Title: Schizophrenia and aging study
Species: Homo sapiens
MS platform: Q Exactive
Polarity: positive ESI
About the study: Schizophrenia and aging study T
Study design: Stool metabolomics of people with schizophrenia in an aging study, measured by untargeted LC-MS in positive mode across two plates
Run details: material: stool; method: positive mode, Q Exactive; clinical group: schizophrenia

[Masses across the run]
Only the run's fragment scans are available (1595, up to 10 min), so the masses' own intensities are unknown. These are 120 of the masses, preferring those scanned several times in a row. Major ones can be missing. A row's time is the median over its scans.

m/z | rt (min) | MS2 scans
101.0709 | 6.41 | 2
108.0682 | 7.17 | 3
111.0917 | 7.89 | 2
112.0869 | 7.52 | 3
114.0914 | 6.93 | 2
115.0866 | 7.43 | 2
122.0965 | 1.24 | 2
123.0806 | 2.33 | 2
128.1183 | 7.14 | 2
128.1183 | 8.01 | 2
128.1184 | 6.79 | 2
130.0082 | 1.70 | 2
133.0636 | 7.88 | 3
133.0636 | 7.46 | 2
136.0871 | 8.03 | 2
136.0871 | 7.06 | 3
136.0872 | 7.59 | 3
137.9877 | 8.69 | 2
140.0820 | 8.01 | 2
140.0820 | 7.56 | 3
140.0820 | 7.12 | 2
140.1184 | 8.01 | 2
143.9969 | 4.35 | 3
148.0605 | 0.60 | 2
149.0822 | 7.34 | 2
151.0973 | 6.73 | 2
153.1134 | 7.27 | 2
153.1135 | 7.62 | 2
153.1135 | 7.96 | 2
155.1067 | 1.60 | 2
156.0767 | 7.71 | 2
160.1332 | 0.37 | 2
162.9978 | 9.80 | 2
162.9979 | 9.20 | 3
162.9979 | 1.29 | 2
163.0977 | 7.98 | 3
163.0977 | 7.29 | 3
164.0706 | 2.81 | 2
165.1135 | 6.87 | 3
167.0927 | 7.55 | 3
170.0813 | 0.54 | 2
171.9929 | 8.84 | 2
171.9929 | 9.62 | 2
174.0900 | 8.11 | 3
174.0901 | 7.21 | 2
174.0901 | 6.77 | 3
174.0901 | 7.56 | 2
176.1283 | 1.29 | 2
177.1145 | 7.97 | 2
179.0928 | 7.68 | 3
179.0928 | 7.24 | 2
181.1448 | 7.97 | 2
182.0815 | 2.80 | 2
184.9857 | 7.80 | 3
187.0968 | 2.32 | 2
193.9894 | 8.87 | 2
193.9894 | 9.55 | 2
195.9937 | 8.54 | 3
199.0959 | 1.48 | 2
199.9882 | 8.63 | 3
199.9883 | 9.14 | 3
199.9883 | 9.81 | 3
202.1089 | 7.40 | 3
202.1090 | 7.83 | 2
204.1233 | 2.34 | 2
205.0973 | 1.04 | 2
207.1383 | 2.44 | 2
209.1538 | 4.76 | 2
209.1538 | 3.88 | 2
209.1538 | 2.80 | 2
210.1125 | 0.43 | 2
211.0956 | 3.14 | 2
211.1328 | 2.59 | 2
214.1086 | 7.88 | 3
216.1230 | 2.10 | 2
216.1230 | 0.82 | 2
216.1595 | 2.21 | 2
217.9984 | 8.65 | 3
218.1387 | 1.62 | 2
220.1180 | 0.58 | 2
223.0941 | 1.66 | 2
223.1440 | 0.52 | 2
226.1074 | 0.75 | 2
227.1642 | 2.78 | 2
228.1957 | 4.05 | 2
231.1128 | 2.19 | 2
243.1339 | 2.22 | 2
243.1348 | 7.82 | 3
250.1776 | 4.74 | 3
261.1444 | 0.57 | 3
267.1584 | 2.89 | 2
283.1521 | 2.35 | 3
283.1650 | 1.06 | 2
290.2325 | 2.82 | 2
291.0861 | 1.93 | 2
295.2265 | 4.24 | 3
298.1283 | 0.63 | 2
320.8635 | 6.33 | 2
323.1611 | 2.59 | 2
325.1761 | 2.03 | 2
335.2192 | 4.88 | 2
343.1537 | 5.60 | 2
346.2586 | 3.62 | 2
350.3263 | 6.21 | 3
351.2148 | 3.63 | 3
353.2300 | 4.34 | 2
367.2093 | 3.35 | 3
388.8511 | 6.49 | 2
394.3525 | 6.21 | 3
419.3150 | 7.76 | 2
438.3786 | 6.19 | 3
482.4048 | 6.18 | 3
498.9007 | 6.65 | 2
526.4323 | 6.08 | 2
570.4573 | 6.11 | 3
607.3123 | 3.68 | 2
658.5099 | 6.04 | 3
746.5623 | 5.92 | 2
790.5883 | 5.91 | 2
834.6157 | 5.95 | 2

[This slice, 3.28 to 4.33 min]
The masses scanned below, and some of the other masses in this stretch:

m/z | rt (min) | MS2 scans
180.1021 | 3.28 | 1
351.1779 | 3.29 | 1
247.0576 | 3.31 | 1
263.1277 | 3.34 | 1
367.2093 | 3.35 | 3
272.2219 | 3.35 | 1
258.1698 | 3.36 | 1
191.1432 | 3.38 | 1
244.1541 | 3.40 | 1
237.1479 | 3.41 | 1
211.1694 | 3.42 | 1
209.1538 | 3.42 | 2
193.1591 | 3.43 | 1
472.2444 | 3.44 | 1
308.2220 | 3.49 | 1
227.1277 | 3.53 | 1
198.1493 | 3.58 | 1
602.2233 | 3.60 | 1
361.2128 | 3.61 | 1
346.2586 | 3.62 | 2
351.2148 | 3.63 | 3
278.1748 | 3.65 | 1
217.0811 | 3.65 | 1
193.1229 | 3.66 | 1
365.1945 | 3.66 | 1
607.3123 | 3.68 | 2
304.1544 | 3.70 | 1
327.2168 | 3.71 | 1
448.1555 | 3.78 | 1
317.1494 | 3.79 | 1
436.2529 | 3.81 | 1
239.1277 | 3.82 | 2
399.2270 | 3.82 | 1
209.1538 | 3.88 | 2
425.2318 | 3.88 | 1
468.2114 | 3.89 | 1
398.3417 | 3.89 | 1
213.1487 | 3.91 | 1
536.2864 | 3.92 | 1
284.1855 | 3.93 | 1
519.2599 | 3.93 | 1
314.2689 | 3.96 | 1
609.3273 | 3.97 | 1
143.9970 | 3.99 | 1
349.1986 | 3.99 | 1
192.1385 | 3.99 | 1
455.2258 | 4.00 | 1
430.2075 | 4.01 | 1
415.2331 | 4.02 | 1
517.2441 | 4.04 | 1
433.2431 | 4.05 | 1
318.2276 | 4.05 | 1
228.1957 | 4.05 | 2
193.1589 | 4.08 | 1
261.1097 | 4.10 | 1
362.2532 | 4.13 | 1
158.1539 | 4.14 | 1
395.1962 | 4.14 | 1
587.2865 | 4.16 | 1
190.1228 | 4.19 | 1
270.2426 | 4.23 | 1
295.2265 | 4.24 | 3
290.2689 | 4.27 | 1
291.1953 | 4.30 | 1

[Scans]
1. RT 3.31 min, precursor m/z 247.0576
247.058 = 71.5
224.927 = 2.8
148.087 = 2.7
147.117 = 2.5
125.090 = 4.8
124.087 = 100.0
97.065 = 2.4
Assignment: Composition C11H12NaO5+; not identified further. This ion alone may not settle the call.

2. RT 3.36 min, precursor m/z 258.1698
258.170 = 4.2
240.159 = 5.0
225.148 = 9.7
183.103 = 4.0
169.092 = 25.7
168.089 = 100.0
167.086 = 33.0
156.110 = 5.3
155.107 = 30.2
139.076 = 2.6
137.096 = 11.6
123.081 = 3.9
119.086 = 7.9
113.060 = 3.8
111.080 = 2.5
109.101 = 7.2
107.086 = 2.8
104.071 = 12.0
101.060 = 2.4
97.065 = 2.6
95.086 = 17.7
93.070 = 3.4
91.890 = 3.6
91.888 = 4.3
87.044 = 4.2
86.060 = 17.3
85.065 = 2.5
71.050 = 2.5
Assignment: Ion formula probably C13H24NO4+. A better scan would help confirm this. Much of the strong signal is not assigned to this ion.

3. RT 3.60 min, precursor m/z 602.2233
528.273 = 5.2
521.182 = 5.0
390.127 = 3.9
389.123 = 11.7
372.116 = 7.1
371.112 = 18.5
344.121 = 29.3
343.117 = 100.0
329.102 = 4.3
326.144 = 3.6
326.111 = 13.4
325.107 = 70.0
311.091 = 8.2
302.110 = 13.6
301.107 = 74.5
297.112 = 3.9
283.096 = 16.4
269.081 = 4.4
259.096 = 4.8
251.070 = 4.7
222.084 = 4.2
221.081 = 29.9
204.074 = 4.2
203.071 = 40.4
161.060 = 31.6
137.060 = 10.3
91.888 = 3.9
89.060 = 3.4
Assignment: Likely formula C30H32O12 ([M+NH4]+, ion C30H36NO12+). (p = 0.86).
Fragment ions: 137.060 C8H9O2+ | 161.060 C10H9O2+ | 203.071 C12H11O3+ | 221.081 C12H13O4+ | 251.070 C16H11O3+ | 259.096 C15H15O4+ | 269.081 C16H13O4+ | 283.096 C17H15O4+ | 301.107 C17H17O5+ | 311.091 C18H15O5+ | 325.107 C19H17O5+ | 329.102 C18H17O6+ | 343.117 C19H19O6+ | 371.112 C20H19O7+ | 389.123 C20H21O8+ | 521.182 C29H29O9+

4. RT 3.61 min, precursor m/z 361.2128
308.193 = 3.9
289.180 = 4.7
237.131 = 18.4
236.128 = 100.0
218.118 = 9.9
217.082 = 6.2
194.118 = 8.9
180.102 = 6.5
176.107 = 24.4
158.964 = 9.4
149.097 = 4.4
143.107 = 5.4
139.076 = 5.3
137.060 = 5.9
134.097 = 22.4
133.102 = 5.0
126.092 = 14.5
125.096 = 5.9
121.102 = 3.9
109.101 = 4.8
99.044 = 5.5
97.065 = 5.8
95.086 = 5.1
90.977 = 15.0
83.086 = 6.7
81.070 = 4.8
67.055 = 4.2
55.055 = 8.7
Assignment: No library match. Tentative formulas, best first: C20H29N2O4+ 0.12. Fragments with one fitting formula: 143.107 C8H15O2+, 139.076 C8H11O2+, 137.060 C8H9O2+, 134.097 C9H12N+, 126.092 C7H12NO+, 125.096 C8H13O+, 99.044 C5H7O2+, 97.065 C6H9O+, 95.086 C7H11+, 83.086 C6H11+, 55.055 C4H7+.

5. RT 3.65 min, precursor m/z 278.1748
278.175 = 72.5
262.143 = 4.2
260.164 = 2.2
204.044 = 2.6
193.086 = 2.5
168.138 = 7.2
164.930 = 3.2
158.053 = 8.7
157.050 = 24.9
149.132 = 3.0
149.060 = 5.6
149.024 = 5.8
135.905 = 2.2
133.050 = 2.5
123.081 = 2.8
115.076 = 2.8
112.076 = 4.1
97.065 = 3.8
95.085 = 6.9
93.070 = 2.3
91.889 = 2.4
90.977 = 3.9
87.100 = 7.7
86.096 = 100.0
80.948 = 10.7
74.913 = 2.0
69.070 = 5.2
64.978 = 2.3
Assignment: [M+H]+ of C16H23NO3, probably O=C(CCCCc1ccc(O)c(O)c1)N1CCCCC1. (p = 0.75).
Fragment ions: 69.070 C5H9+ | 86.096 C5H12N+ (piece *N1CCCCC1) | 95.085 C7H11+ (loss of C9H13NO3) | 112.076 C6H10NO+ (piece *C(=O)N1CCCCC1) | 149.024 C8H5O3+ (loss of C8H19N) | 149.060 C9H9O2+ (loss of C7H15NO) | 168.138 C10H18NO+ (piece *CCCCC(=O)N1CCCCC1) | 262.143 C15H20NO3+ (loss of CH4) | 278.175 C16H24NO3+ (precursor)
Structure candidates for C16H23NO3 [M+H]+, most likely first: 0.75 O=C(CCCCc1ccc(O)c(O)c1)N1CCCCC1 | 0.25 none of these

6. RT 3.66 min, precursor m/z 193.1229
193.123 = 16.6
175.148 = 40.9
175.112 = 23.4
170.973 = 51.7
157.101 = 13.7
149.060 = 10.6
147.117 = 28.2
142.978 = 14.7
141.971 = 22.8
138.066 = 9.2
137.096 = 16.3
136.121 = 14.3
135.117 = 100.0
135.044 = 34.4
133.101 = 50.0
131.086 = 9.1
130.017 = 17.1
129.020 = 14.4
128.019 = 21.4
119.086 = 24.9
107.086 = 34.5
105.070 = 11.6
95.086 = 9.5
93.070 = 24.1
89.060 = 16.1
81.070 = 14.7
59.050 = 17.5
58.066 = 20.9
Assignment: Composition C12H17O2+; not identified further. (p = 0.92).
Fragment ions: 59.050 C3H7O+ (loss of C9H10O) | 81.070 C6H9+ (loss of C6H8O2) | 93.070 C7H9+ (loss of C5H8O2) | 95.086 C7H11+ (loss of C5H6O2) | 105.070 C8H9+ (loss of C4H8O2) | 107.086 C8H11+ (loss of C4H6O2) | 119.086 C9H11+ (loss of C3H6O2) | 131.086 C10H11+ (loss of C2H6O2) | 133.101 C10H13+ (loss of C2H4O2) | 135.044 C8H7O2+ (loss of C4H10) | 135.117 C10H15+ (loss of C2H2O2) | 137.096 C9H13O+ (loss of C3H4O) | 147.117 C11H15+ (loss of CH2O2) | 149.060 C9H9O2+ (loss of C3H8) | 157.101 C12H13+ (loss of 2 H2O) | 175.112 C12H15O+ (loss of H2O) | 193.123 C12H17O2+ (precursor)

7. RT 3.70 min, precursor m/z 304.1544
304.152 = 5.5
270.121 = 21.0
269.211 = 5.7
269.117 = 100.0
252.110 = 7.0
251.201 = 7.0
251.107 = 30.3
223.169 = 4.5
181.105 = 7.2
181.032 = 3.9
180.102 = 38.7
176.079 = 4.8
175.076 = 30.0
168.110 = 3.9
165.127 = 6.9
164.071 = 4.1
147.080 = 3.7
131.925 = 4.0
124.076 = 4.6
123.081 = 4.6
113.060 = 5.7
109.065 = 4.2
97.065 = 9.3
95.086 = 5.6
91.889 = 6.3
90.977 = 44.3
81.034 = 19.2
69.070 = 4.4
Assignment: Composition C17H22NO4+; not identified further. (p = 0.96).
Fragment ions: 69.070 C5H9+ | 81.034 C5H5O+ | 95.086 C7H11+ | 97.065 C6H9O+ | 109.065 C7H9O+ (loss of C10H13NO3) | 113.060 C6H9O2+ (loss of C11H13NO2) | 123.081 C8H11O+ (loss of C9H11NO3) | 164.071 C9H10NO2+ (loss of C8H12O2) | 165.127 C11H17O+ (loss of C6H5NO3) | 175.076 C11H11O2+ (loss of C6H11NO2) | 180.102 C10H14NO2+ (loss of C7H8O2) | 251.107 C17H15O2+ (loss of 2 H2O + NH3) | 269.117 C17H17O3+ (loss of H2O + NH3) | 304.152 C17H22NO4+ (precursor)

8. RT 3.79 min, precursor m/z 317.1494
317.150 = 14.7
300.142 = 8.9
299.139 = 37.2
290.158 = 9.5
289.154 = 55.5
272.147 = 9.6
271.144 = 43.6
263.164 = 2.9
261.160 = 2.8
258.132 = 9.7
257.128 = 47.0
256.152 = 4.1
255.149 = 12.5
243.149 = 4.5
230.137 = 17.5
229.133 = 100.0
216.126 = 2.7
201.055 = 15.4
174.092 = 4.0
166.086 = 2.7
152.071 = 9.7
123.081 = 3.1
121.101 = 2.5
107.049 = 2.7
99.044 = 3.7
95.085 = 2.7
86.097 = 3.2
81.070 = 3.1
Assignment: Likely formula C17H20N2O4 ([M+H]+, ion C17H21N2O4+). (p = 0.83).
Fragment ions: 152.071 C8H10NO2+ (loss of C9H11NO2) | 174.092 C11H12NO+ (loss of C6H9NO3) | 201.055 C12H9O3+ (loss of C5H12N2O) | 229.133 C14H17N2O+ (loss of C3H4O3) | 243.149 C15H19N2O+ (loss of C2H2O3) | 255.149 C16H19N2O+ (loss of CH2O3) | 257.128 C15H17N2O2+ (loss of C2H4O2) | 271.144 C16H19N2O2+ (loss of CH2O2) | 289.154 C16H21N2O3+ (loss of CO) | 299.139 C17H19N2O3+ (loss of H2O) | 317.150 C17H21N2O4+ (precursor)
Structure candidates for C17H20N2O4 [M+H]+, most likely first: 0.11 CCC1=C(C)C(=O)NC1=Cc1[nH]c(C=O)c(CCC(=O)O)c1C (in silico) | 0.05 CCC1=C(C)C(=Cc2[nH]c(C=O)c(CCC(=O)O)c2C)NC1=O (in silico) | 0.84 none of these

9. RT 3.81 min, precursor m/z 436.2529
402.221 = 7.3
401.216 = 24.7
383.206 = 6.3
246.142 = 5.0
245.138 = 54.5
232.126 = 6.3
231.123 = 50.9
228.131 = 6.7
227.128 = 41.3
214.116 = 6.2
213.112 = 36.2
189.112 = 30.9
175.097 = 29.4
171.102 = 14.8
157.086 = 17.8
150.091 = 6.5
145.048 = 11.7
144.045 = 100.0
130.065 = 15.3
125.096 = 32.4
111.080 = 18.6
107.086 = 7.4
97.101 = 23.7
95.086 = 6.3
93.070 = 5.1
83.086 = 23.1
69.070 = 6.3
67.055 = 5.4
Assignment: Composition C20H38NO9+; not identified further. (p = 0.98).
Fragment ions: 67.055 C5H7+ | 69.070 C5H9+ | 83.086 C6H11+ | 93.070 C7H9+ | 95.086 C7H11+ | 97.101 C7H13+ | 107.086 C8H11+ | 111.080 C7H11O+ | 125.096 C8H13O+ | 150.091 C9H12NO+ | 157.086 C8H13O3+ | 171.102 C9H15O3+ | 175.097 C8H15O4+ | 189.112 C9H17O4+ | 213.112 C11H17O4+ | 227.128 C12H19O4+ | 231.123 C11H19O5+ | 245.138 C12H21O5+ (loss of C8H17NO4) | 383.206 C20H31O7+ (loss of 2 H2O + NH3) | 401.216 C20H33O8+ (loss of H2O + NH3)

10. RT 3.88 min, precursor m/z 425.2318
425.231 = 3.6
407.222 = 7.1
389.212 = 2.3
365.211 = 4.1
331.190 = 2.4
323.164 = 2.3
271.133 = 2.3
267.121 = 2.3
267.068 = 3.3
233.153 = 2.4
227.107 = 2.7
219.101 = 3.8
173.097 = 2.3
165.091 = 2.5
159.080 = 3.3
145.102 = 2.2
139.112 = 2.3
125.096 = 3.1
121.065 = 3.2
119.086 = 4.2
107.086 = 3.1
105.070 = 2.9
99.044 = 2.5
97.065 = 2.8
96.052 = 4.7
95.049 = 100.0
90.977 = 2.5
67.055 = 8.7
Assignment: Composition C26H33O5+; not identified further. (p = 0.99).
Fragment ions: 67.055 C5H7+ | 95.049 C6H7O+ | 119.086 C9H11+ | 365.211 C24H29O3+ (loss of C2H4O2) | 407.222 C26H31O4+ (loss of H2O) | 425.231 C26H33O5+ (precursor)

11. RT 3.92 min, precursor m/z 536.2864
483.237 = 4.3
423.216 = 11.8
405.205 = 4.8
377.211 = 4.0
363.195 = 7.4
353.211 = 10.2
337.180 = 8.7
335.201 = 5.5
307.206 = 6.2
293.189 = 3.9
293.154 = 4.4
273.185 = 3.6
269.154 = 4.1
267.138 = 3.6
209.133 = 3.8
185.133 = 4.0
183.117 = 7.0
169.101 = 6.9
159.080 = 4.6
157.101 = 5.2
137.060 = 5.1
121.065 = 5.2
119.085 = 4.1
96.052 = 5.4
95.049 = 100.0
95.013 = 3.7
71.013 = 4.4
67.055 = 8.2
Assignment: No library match. No confident formula. Fragments with one fitting formula: 169.101 C13H13+, 157.101 C12H13+, 121.065 C8H9O+, 95.049 C6H7O+, 67.055 C5H7+.

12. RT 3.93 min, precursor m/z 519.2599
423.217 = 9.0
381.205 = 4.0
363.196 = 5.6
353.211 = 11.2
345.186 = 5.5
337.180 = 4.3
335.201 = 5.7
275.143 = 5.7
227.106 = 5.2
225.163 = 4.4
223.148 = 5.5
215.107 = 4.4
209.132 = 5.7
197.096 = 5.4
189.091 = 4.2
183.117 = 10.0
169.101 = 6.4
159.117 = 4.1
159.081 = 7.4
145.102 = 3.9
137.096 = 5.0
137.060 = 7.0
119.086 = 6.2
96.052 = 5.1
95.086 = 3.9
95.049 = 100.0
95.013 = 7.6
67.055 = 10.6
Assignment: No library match. Tentative formulas, best first: C28H39O9+ 0.52. If right, neutral C28H38O9, [M+H]+. Assuming C28H39O9+: fragments: 423.217 C26H31O5+, 353.211 C23H29O3+, 337.180 C22H25O3+, 335.201 C23H27O2+, 275.143 C20H19O+, 227.106 C15H15O2+, 225.163 C17H21+, 223.148 C17H19+, 215.107 C14H15O2+, 209.132 C16H17+, 197.096 C14H13O+, 189.091 C12H13O2+, 183.117 C14H15+, 169.101 C13H13+, 159.117 C12H15+, 159.081 C11H11O+, 137.096 C9H13O+, 137.060 C8H9O2+, 119.086 C9H11+, 95.049 C6H7O+, 95.013 C5H3O2+, 67.055 C5H7+.

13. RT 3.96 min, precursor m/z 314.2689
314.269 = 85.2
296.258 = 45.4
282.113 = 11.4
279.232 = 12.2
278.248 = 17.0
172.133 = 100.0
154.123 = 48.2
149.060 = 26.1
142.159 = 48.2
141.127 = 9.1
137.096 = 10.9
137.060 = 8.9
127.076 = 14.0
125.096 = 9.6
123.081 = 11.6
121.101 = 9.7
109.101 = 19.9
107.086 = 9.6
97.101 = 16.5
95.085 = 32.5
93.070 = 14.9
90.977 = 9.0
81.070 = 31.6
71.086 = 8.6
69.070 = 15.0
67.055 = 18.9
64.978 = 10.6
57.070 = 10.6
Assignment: Composition C18H36NO3+; not identified further. (p = 0.99).
Fragment ions: 57.070 C4H9+ | 67.055 C5H7+ | 69.070 C5H9+ | 71.086 C5H11+ | 81.070 C6H9+ | 93.070 C7H9+ | 95.085 C7H11+ | 97.101 C7H13+ | 107.086 C8H11+ | 109.101 C8H13+ | 121.101 C9H13+ | 123.081 C8H11O+ | 125.096 C8H13O+ (loss of C10H23NO2) | 127.076 C7H11O2+ (loss of C11H25NO) | 137.060 C8H9O2+ | 137.096 C9H13O+ | 141.127 C9H17O+ (loss of C9H19NO2) | 142.159 C9H20N+ (loss of C9H16O3) | 154.123 C9H16NO+ (loss of C9H20O2) | 172.133 C9H18NO2+ (loss of C9H18O) | 278.248 C18H32NO+ (loss of 2 H2O) | 279.232 C18H31O2+ (loss of H2O + NH3) | 296.258 C18H34NO2+ (loss of H2O) | 314.269 C18H36NO3+ (precursor)

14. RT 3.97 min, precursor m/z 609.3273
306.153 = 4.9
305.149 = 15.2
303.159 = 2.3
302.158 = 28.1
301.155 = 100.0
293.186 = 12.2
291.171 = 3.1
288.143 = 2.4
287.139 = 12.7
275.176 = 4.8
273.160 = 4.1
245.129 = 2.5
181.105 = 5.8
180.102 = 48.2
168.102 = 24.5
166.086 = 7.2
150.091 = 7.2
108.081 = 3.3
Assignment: Composition C33H45N4O7+; not identified further. (p = 0.97).
Fragment ions: 150.091 C9H12NO+ | 166.086 C9H12NO2+ | 168.102 C9H14NO2+ | 180.102 C10H14NO2+ | 273.160 C16H21N2O2+ | 275.176 C16H23N2O2+ | 287.139 C16H19N2O3+ | 293.186 C16H25N2O3+ | 301.155 C17H21N2O3+ | 305.149 C16H21N2O4+

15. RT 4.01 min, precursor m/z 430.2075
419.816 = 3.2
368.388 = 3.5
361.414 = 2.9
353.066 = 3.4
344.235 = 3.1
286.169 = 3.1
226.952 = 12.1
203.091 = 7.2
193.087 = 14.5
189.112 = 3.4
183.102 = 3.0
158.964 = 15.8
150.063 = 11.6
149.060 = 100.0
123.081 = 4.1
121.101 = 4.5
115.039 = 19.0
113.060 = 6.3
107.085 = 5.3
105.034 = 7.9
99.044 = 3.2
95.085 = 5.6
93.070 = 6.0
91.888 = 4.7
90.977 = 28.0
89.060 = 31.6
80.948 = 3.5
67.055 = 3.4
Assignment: Likely formula C20H28O9 ([M+NH4]+, ion C20H32NO9+). (p = 0.92). Class: Benzene and substituted derivatives.
Fragment ions: 89.060 C4H9O2+ | 93.070 C7H9+ | 95.085 C7H11+ | 105.034 C7H5O+ | 107.085 C8H11+ | 113.060 C6H9O2+ | 115.039 C5H7O3+ | 121.101 C9H13+ | 123.081 C8H11O+ | 149.060 C9H9O2+ | 193.087 C11H13O3+ | 203.091 C9H15O5+
Structure candidates for C20H28O9 [M+NH4]+, most likely first: 0.12 O=C(CCCC(=O)OCCOCCOC(=O)c1ccccc1)OCCOCCO (in silico) | 0.88 none of these

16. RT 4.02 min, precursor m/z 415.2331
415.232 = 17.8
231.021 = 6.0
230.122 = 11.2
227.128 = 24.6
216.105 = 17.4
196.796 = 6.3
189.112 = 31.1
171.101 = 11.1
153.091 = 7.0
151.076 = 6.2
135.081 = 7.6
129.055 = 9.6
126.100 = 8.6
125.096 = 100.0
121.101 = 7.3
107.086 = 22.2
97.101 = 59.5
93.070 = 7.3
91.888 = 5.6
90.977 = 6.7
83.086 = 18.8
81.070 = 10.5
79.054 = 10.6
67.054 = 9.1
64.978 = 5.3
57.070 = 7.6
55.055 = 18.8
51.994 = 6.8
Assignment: Composition C21H35O8+; not identified further. (p = 0.94).
Fragment ions: 55.055 C4H7+ | 57.070 C4H9+ | 67.054 C5H7+ | 79.054 C6H7+ | 81.070 C6H9+ | 83.086 C6H11+ | 93.070 C7H9+ | 97.101 C7H13+ | 107.086 C8H11+ | 121.101 C9H13+ | 125.096 C8H13O+ | 129.055 C6H9O3+ | 135.081 C9H11O+ | 151.076 C9H11O2+ | 153.091 C9H13O2+ | 171.101 C9H15O3+ | 189.112 C9H17O4+ | 227.128 C12H19O4+ (loss of C9H16O4) | 415.232 C21H35O8+ (precursor)

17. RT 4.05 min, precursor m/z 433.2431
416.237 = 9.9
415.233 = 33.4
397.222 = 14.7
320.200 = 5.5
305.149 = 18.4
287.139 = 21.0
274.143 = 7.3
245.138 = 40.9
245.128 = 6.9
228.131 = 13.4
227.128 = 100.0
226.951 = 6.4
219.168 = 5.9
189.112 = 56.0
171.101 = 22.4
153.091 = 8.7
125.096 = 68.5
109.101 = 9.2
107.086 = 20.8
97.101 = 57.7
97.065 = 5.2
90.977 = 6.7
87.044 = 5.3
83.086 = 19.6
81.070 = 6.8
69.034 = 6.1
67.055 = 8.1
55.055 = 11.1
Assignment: Ion formula probably C21H37O9+.
Fragment ions: 55.055 C4H7+ | 67.055 C5H7+ | 69.034 C4H5O+ | 81.070 C6H9+ | 83.086 C6H11+ | 87.044 C4H7O2+ | 97.065 C6H9O+ | 97.101 C7H13+ | 107.086 C8H11+ | 109.101 C8H13+ | 125.096 C8H13O+ | 153.091 C9H13O2+ | 171.101 C9H15O3+ | 189.112 C9H17O4+ | 227.128 C12H19O4+ | 245.138 C12H21O5+ (loss of C9H16O4) | 397.222 C21H33O7+ (loss of 2 H2O) | 415.233 C21H35O8+ (loss of H2O)

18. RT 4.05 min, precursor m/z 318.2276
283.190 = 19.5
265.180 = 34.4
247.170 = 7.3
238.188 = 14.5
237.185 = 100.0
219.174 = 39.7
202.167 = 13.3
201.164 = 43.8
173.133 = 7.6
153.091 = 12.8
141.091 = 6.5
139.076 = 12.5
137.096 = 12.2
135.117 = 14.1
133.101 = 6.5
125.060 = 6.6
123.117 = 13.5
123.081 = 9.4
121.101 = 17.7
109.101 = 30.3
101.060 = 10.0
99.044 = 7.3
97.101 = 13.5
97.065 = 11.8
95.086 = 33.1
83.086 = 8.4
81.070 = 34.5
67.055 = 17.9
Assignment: Likely formula C16H28O5 ([M+NH4]+, ion C16H32NO5+). (p = 0.97).
Fragment ions: 67.055 C5H7+ | 81.070 C6H9+ | 83.086 C6H11+ | 95.086 C7H11+ | 97.065 C6H9O+ | 97.101 C7H13+ | 99.044 C5H7O2+ | 101.060 C5H9O2+ | 109.101 C8H13+ | 121.101 C9H13+ | 123.081 C8H11O+ | 123.117 C9H15+ (loss of C7H17NO5) | 125.060 C7H9O2+ | 133.101 C10H13+ | 135.117 C10H15+ | 137.096 C9H13O+ | 139.076 C8H11O2+ | 141.091 C8H13O2+ (loss of C8H19NO3) | 153.091 C9H13O2+ | 173.133 C13H17+ | 201.164 C15H21+ | 219.174 C15H23O+ | 237.185 C15H25O2+ | 247.170 C16H23O2+ | 265.180 C16H25O3+ (loss of 2 H2O + NH3) | 283.190 C16H27O4+ (loss of H2O + NH3)

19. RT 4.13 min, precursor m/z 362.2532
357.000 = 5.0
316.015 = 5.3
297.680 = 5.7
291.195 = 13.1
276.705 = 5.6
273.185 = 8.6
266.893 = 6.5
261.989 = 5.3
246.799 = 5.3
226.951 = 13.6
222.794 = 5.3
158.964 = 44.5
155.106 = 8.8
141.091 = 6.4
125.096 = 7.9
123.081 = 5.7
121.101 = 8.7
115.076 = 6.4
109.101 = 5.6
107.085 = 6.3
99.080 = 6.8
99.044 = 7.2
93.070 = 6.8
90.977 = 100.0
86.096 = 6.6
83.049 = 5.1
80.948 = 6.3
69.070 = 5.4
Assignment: Likely formula C18H32O6 ([M+NH4]+, ion C18H36NO6+). Much of the strong signal is not assigned to this ion.

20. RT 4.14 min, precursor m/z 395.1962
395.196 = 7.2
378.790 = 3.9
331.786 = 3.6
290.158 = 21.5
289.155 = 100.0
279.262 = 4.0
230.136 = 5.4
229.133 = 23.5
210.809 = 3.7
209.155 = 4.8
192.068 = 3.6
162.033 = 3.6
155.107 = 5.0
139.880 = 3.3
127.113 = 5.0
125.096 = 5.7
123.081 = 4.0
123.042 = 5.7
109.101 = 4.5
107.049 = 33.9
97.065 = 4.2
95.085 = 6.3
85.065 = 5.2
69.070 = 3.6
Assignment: Likely formula C23H26N2O4 ([M+H]+, ion C23H27N2O4+). (p = 0.94).
Fragment ions: 85.065 C5H9O+ | 95.085 C7H11+ | 97.065 C6H9O+ | 107.049 C7H7O+ | 109.101 C8H13+ | 123.081 C8H11O+ | 125.096 C8H13O+ | 127.113 C8H15O+ | 155.107 C9H15O2+ | 229.133 C14H17N2O+ (loss of C9H10O3) | 289.155 C16H21N2O3+ (loss of C7H6O) | 395.196 C23H27N2O4+ (precursor)

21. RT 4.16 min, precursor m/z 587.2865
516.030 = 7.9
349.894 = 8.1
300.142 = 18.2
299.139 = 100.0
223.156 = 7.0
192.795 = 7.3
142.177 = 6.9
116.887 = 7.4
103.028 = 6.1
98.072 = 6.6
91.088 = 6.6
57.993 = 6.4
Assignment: Ion formula probably C33H39N4O6+. (p = 0.87).
Fragment ions: 57.993 CNO2+ | 98.072 C4H8N3+ | 223.156 C11H19N4O+ | 299.139 C17H19N2O3+
Structure candidates for C33H38N4O6 [M+H]+, most likely first: 0.10 CC=C1C(=Cc2[nH]c(C=c3[nH]c(=CC4=NC(=O)C(CC)=C4C)c(C)c3CCC(=O)O)c(CCC(=O)O)c2C)N=C(O)C1C | 0.05 C=Cc1c(CC2=NC(=O)C(CCC(=O)O)=C2C)[nH]c(Cc2[nH]c(CC3=NC(=O)C(CCC(=O)O)=C3C)c(C)c2CC)c1C | 0.04 C=CC1=C(C)C(=Cc2[nH]c(Cc3[nH]c(CC4NC(=O)C(C)=C4C=C)c(C)c3CCC(=O)O)c(CCC(=O)O)c2C)NC1=O | 0.04 C=CC1=C(C)C(=Cc2[nH]c(Cc3[nH]c(C=C4NC(=O)C(C)C4=CC)c(C)c3CCC(=O)O)c(CCC(=O)O)c2C)NC1=O | 0.77 none of these

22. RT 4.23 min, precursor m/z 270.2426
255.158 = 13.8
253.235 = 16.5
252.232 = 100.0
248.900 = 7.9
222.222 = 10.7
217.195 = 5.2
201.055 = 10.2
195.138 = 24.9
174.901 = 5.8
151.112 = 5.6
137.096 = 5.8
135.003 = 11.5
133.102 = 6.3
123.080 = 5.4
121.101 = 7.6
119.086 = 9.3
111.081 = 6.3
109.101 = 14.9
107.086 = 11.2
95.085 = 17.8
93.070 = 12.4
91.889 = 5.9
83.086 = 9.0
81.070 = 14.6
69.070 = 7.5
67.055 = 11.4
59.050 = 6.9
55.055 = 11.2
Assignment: Likely formula C16H31NO2 ([M+H]+, ion C16H32NO2+). (p = 0.70).
Fragment ions: 55.055 C4H7+ | 59.050 C3H7O+ | 67.055 C5H7+ | 69.070 C5H9+ | 81.070 C6H9+ (loss of C10H23NO2) | 83.086 C6H11+ (loss of C10H21NO2) | 93.070 C7H9+ | 95.085 C7H11+ (loss of C9H21NO2) | 107.086 C8H11+ | 109.101 C8H13+ (loss of C8H19NO2) | 111.081 C7H11O+ (loss of C9H21NO) | 119.086 C9H11+ | 121.101 C9H13+ | 123.080 C8H11O+ | 133.102 C10H13+ | 137.096 C9H13O+ | 217.195 C16H25+ (loss of 2 H2O + NH3) | 222.222 C15H28N+ (loss of CH4O2) | 252.232 C16H30NO+ (loss of H2O)

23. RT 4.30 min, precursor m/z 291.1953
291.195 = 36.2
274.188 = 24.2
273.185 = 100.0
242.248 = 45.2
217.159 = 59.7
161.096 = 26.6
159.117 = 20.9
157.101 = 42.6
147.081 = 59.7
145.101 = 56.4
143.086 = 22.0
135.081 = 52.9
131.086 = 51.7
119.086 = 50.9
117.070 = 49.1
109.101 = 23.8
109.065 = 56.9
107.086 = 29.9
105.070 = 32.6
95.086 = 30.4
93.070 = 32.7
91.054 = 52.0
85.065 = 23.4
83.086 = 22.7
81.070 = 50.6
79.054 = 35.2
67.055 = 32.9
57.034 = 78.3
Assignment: Composition C18H27O3+; not identified further. (p = 1.00).
Fragment ions: 57.034 C3H5O+ | 67.055 C5H7+ | 79.054 C6H7+ | 81.070 C6H9+ | 83.086 C6H11+ | 85.065 C5H9O+ | 91.054 C7H7+ | 93.070 C7H9+ (loss of C11H18O3) | 95.086 C7H11+ (loss of C11H16O3) | 105.070 C8H9+ (loss of C10H18O3) | 107.086 C8H11+ (loss of C10H16O3) | 109.065 C7H9O+ (loss of C11H18O2) | 109.101 C8H13+ (loss of C10H14O3) | 117.070 C9H9+ (loss of C9H18O3) | 119.086 C9H11+ (loss of C9H16O3) | 131.086 C10H11+ (loss of C8H16O3) | 135.081 C9H11O+ (loss of C9H16O2) | 143.086 C11H11+ (loss of C7H16O3) | 145.101 C11H13+ (loss of C7H14O3) | 147.081 C10H11O+ (loss of C8H16O2) | 157.101 C12H13+ (loss of C6H14O3) | 159.117 C12H15+ (loss of C6H12O3) | 161.096 C11H13O+ (loss of C7H14O2) | 217.159 C15H21O+ (loss of C3H6O2) | 273.185 C18H25O2+ (loss of H2O) | 291.195 C18H27O3+ (precursor)

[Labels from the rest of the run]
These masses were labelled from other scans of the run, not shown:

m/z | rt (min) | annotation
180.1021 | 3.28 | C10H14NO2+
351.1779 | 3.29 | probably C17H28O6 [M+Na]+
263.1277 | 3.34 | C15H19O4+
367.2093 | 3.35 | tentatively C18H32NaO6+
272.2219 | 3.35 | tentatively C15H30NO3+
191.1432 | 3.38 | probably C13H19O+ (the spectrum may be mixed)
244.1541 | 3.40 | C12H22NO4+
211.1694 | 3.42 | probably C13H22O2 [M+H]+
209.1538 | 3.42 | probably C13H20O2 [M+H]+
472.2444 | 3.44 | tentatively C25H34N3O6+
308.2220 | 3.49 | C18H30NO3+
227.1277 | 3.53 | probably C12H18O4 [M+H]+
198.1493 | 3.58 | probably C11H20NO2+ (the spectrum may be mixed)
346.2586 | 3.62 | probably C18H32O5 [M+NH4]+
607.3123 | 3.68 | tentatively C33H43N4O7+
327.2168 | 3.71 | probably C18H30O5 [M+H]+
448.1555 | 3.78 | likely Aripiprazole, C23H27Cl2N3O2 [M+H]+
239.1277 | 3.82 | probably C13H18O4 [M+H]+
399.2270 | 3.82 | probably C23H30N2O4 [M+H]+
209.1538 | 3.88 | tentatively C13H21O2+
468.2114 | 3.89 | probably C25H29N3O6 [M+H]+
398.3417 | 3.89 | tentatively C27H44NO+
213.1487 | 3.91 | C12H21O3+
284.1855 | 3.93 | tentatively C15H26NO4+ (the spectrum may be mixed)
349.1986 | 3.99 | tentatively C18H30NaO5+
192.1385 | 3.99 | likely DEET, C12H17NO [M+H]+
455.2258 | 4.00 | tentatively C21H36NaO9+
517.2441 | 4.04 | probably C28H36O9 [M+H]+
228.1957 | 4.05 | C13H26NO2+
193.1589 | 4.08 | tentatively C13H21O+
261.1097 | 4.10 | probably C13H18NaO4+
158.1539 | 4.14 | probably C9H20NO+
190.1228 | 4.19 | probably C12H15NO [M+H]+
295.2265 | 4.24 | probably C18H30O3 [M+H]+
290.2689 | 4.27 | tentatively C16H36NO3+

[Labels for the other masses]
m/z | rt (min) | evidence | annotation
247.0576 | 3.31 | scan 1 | probably C11H12NaO5+
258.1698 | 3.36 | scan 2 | tentatively C13H24NO4+ (the spectrum may be mixed)
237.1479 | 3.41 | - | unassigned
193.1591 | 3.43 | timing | probably [M+H-H2O]+ of the molecule that gives 211.1694 (C13H22O2)
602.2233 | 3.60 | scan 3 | probably C30H32O12 [M+NH4]+
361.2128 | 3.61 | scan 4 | unassigned
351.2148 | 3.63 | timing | probably [M+Na]+ of the molecule that gives 346.2586 (C18H32O5)
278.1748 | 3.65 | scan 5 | likely O=C(CCCCc1ccc(O)c(O)c1)N1CCCCC1, C16H23NO3 [M+H]+
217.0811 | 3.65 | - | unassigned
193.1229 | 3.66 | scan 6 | C12H17O2+
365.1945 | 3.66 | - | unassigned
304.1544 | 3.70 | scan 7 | C17H22NO4+
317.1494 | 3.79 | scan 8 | probably C17H20N2O4 [M+H]+
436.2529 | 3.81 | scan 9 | C20H38NO9+
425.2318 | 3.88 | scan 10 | C26H33O5+
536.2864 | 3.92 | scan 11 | unassigned
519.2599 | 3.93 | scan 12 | unassigned
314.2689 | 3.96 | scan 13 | C18H36NO3+
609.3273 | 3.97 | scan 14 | C33H45N4O7+
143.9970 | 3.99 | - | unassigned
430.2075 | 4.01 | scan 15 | probably C20H28O9 [M+NH4]+
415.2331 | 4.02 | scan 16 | C21H35O8+
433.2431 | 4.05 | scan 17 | tentatively C21H37O9+
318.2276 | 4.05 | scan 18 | probably C16H28O5 [M+NH4]+
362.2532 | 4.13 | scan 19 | probably C18H32O6 [M+NH4]+ (the spectrum may be mixed)
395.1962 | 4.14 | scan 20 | probably C23H26N2O4 [M+H]+
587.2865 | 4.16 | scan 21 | tentatively C33H39N4O6+
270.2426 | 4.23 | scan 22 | probably C16H31NO2 [M+H]+
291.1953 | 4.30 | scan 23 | C18H27O3+

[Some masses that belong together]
- At 3.42 min, 2 masses probably come from one molecule, C13H22O2: 211.1694 [M+H]+ and 193.1591 [M+H-H2O]+.
- At 3.62 min, 2 masses probably come from one molecule, C18H32O5: 346.2586 [M+NH4]+ and 351.2148 [M+Na]+.